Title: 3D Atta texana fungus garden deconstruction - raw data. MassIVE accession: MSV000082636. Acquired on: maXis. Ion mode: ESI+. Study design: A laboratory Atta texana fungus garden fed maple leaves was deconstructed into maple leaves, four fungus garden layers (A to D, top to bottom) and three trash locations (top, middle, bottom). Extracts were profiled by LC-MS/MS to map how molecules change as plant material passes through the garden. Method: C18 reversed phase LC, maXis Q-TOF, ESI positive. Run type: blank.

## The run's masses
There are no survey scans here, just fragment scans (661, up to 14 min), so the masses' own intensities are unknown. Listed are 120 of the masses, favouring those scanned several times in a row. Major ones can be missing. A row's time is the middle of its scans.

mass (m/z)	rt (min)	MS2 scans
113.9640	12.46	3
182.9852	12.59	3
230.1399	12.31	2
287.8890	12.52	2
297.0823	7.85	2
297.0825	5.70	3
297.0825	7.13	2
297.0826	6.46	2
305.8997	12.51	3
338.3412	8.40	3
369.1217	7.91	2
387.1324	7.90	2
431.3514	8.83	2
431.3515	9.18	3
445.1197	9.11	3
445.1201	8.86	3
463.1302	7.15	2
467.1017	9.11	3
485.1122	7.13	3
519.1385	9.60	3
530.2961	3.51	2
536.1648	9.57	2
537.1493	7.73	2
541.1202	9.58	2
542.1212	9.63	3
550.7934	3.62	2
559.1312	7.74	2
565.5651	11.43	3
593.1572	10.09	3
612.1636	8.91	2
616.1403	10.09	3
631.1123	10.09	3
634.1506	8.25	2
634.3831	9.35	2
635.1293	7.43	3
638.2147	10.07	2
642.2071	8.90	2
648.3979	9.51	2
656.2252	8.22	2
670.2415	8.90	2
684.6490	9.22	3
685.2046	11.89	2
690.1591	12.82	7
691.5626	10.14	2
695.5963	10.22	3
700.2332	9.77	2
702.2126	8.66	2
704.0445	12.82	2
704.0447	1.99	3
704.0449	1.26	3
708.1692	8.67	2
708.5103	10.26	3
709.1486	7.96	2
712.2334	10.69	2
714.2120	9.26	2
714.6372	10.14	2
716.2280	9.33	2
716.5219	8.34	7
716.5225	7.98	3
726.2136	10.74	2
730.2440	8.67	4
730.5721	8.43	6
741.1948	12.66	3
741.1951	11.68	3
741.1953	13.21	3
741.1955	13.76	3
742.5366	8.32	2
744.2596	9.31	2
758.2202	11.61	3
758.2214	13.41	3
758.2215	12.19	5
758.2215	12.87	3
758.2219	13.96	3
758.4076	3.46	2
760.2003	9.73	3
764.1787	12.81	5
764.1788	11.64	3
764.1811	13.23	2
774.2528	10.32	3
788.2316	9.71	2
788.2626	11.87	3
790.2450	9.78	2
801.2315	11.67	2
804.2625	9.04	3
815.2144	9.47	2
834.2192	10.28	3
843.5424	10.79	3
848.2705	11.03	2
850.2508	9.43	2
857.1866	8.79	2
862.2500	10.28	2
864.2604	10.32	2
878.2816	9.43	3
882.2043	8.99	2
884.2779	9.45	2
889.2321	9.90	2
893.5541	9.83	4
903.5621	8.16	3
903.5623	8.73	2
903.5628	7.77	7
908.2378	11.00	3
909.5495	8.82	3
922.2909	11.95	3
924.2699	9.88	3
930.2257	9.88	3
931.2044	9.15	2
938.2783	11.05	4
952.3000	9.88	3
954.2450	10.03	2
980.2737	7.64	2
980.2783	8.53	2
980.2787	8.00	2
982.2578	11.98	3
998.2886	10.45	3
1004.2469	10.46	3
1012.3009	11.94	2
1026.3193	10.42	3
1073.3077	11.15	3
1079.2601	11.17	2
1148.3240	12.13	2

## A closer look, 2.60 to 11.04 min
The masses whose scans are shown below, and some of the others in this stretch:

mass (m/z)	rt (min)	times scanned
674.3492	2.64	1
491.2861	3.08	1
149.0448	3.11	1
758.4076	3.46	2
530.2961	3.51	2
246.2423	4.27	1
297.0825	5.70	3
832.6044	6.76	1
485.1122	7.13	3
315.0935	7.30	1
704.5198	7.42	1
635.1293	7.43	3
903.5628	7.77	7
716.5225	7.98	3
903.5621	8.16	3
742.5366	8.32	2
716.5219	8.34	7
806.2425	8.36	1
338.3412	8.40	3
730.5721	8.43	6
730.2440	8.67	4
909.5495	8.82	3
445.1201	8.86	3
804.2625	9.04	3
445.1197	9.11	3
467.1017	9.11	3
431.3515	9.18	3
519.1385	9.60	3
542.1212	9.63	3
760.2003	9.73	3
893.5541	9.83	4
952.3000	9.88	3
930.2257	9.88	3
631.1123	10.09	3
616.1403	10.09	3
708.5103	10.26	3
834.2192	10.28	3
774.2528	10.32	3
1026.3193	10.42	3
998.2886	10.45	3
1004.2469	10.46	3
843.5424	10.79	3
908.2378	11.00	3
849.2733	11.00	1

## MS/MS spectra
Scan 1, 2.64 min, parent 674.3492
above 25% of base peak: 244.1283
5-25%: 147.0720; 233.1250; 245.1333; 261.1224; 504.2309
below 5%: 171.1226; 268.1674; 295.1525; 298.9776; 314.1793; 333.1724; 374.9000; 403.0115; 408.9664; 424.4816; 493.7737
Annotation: C32H48N7O9+; most likely C32H47N7O9 as [M+H]+. No structure assigned.
Chance of each structure for C32H47N7O9 [M+H]+:
CC(N)C(=O)NC(C(=O)N1CCCC1C(=O)NC(Cc1ccc(O)cc1)C(=O)N1CCCC1C(=O)NC(CCC(N)=O)C(=O)O)C(C)C: 0.12
CCC(C)C(NC(=O)CN)C(=O)N1CCCC1C(=O)NC(Cc1ccc(O)cc1)C(=O)N1CCCC1C(=O)NC(CCC(N)=O)C(=O)O (in silico): 0.03
not listed: 0.85
Fragment ions:
233.1250 C8H17N4O4+
244.1283 C10H18N3O4+
261.1224 C14H17N2O3+

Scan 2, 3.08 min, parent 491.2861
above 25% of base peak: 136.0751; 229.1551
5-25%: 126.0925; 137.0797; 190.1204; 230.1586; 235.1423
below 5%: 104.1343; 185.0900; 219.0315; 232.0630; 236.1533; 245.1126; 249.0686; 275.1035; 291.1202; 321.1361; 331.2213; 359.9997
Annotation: C25H39N4O6+; most likely C25H38N4O6 as [M+H]+. No structure assigned.
Chance of each structure for C25H38N4O6 [M+H]+:
tyrosyl-l-valyl-l-prolyl-l-leucine, CC(C)CC(NC(=O)C1CCCN1C(=O)C(NC(=O)C(N)Cc1ccc(O)cc1)C(C)C)C(=O)O: 0.46
CCC(C)C(NC(=O)C1CCCN1C(=O)C(NC(=O)C(N)Cc1ccc(O)cc1)C(C)C)C(=O)O (in silico): 0.09
not listed: 0.45
Fragment ions:
136.0751 C8H10NO+
229.1551 C11H21N2O3+
245.1126 C10H17N2O5+
275.1035 C14H15N2O4+
331.2213 C16H31N2O5+

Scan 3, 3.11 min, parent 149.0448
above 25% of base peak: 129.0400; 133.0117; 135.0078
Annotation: Ion formula probably C6H13S2+. Some main peaks are unassigned, so the spectrum may be mixed.

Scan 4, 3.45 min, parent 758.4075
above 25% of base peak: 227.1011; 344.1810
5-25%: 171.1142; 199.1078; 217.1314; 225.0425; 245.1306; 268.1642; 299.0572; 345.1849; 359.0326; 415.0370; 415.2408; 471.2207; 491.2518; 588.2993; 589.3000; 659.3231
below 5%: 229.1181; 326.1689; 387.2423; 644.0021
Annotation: C37H56N7O10+; most likely C37H55N7O10 as [M+H]+. No structure assigned. Class: Carboxylic acids and derivatives.
Chance of each structure for C37H55N7O10 [M+H]+:
CC(NC(=O)C(N)C(C)C)C(=O)N1CCCC1C(=O)NC(Cc1ccccc1)C(=O)N1CCCC1C(=O)NC(CCC(=O)O)C(=O)NC(C(=O)O)C(C)C (in silico): 0.22
not listed: 0.78
Fragment ions:
199.1078 C9H15N2O3+
227.1011 C8H13N5O3+•
229.1181 C10H17N2O4+
387.2423 C26H31N2O+

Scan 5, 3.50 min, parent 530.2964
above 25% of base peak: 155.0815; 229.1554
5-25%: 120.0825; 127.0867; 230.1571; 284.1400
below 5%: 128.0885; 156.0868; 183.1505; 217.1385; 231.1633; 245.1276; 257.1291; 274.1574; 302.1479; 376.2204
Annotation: C27H40N5O6+; most likely C27H39N5O6 as [M+H]+. No structure assigned. Class: Polypeptides.
Chance of each structure for C27H39N5O6 [M+H]+:
CCC(C)C(NC(=O)C1CCCN1C(=O)C(Cc1ccccc1)NC(=O)C1CCCN1C(=O)CN)C(=O)O: 0.49
CC(C)CC(NC(=O)C1CCCN1C(=O)C(Cc1ccccc1)NC(=O)C1CCCN1C(=O)CN)C(=O)O: 0.21
not listed: 0.30
Fragment ions:
127.0867 C6H11N2O+
155.0815 C7H11N2O2+
229.1554 C11H21N2O3+
284.1400 C16H18N3O2+

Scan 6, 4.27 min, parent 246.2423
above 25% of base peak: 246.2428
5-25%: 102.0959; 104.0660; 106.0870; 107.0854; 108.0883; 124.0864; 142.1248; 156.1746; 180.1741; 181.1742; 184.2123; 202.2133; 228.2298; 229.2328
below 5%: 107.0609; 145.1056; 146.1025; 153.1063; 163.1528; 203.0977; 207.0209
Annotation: Ion formula C14H32NO2+; adduct and structure open.

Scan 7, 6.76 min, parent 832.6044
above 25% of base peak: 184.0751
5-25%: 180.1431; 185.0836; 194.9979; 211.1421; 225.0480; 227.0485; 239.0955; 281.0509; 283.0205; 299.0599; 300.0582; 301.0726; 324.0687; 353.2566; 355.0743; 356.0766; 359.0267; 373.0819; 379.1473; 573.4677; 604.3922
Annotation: A weak lead: PS 39:1, C45H86NO10P, [M+H]+.
Fragment ions:
184.0751 C12H10NO+
185.0836 C12H11NO+•
283.0205 C8H12O9P+

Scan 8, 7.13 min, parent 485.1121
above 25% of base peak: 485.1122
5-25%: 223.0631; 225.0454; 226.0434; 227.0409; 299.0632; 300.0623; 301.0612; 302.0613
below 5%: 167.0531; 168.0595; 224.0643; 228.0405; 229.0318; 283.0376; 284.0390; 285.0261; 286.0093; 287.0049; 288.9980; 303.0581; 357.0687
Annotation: Reads as siloxane background ion.

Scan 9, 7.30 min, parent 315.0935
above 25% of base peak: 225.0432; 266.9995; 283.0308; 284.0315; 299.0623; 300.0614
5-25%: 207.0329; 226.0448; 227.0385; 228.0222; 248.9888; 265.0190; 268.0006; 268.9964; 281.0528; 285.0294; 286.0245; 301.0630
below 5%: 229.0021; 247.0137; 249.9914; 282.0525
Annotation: Reads as siloxane background ion.

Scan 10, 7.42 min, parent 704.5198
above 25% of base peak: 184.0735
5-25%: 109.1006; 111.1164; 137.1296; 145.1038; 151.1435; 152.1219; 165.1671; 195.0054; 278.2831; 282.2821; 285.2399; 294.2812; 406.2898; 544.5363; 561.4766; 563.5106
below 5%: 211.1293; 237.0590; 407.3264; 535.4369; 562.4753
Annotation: Fragments are those of a phosphatidylcholine. Mass fits PC 30:1, C38H74NO8P, as [M+H]+.
Fragment ions:
109.1006 C8H13+
111.1164 C8H15+
184.0735 C5H15NO4P+
195.0054 C5H8O6P+
278.2831 C19H36N+
407.3264 C22H48O4P+
535.4369 C33H59O5+

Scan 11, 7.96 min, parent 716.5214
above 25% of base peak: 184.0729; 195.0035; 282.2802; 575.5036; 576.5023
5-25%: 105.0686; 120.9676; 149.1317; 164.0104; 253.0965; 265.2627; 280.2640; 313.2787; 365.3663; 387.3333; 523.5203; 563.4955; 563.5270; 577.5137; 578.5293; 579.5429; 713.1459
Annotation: Ion formula C39H75NO8P+; adduct and structure open.
Fragment ions:
120.9676 C2H2O4P+
149.1317 C11H17+
164.0104 C4H7NO4P+
184.0729 C5H15NO4P+
280.2640 C18H34NO+
282.2802 C18H36NO+
575.5036 C37H67O4+

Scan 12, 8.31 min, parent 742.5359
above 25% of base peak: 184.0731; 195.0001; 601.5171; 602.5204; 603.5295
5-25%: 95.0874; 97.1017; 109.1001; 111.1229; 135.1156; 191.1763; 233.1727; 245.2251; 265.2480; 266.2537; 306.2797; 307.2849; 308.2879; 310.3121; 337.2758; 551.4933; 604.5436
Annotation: Ion formula C41H77NO8P+; adduct and structure open. Class: Glycerophospholipids.
Fragment ions:
97.1017 C7H13+
109.1001 C8H13+
184.0731 C5H15NO4P+
245.2251 C18H29+
306.2797 C20H36NO+
601.5171 C39H69O4+

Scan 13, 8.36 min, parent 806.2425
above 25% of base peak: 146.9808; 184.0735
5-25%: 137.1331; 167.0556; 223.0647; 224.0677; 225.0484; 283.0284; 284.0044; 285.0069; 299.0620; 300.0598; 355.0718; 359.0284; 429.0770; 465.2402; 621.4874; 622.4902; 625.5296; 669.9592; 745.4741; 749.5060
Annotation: By mass alone: 137.1331 C10H17+.

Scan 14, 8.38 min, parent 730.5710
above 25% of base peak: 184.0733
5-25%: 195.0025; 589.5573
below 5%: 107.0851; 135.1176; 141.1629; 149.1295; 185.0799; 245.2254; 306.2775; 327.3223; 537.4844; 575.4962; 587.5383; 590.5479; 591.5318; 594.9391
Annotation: Ion formula C41H81NO7P+; adduct and structure open.
Fragment ions:
184.0733 C5H15NO4P+
589.5573 C39H73O3+
590.5479 C38H72NO3+

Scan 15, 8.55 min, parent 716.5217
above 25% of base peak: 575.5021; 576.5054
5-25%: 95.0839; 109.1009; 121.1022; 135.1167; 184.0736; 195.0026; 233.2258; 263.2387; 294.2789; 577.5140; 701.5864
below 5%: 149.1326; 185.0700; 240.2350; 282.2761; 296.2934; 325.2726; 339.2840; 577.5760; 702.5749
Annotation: Ion formula C39H75NO8P+; adduct and structure open.
Fragment ions:
109.1009 C8H13+
135.1167 C10H15+
149.1326 C11H17+
184.0736 C5H15NO4P+
233.2258 C17H29+
294.2789 C19H36NO+
325.2726 C20H37O3+
575.5021 C37H67O4+

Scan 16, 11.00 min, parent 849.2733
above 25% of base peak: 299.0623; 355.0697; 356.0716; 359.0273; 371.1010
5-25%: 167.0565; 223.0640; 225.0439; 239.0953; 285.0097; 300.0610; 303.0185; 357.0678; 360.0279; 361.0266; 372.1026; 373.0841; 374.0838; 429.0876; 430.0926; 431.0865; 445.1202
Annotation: Reads as siloxane background ion.

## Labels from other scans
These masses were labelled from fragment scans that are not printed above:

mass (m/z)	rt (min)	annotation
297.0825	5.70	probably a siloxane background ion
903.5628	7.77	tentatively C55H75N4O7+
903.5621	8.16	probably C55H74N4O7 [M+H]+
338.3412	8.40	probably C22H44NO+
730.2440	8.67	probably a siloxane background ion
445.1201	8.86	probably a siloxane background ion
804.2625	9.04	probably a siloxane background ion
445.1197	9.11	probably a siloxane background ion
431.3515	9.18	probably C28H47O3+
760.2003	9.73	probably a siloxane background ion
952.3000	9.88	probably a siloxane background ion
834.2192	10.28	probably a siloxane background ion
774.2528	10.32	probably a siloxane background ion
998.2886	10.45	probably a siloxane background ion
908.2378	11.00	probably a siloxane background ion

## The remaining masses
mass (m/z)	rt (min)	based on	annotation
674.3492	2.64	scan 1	probably C32H47N7O9 [M+H]+
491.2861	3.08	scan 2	probably C25H38N4O6 [M+H]+
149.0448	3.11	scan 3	tentatively C6H13S2+ (the spectrum may be mixed)
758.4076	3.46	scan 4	probably C37H55N7O10 [M+H]+
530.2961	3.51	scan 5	probably C27H39N5O6 [M+H]+
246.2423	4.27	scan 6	probably C14H32NO2+
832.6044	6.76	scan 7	tentatively PS 39:1, C45H86NO10P [M+H]+
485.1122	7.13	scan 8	probably a siloxane background ion
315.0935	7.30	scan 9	probably a siloxane background ion
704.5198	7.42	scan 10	PC 30:1, C38H74NO8P [M+H]+
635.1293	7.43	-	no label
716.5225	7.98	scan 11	C39H75NO8P+
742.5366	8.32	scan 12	C41H77NO8P+
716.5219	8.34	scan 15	C39H75NO8P+
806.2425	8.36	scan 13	no label
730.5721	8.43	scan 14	C41H81NO7P+
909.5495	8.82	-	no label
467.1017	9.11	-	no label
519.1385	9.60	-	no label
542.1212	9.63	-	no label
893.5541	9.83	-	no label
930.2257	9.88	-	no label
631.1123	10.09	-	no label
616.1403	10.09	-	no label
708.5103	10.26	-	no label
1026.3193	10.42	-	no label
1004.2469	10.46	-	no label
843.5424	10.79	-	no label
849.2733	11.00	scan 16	probably a siloxane background ion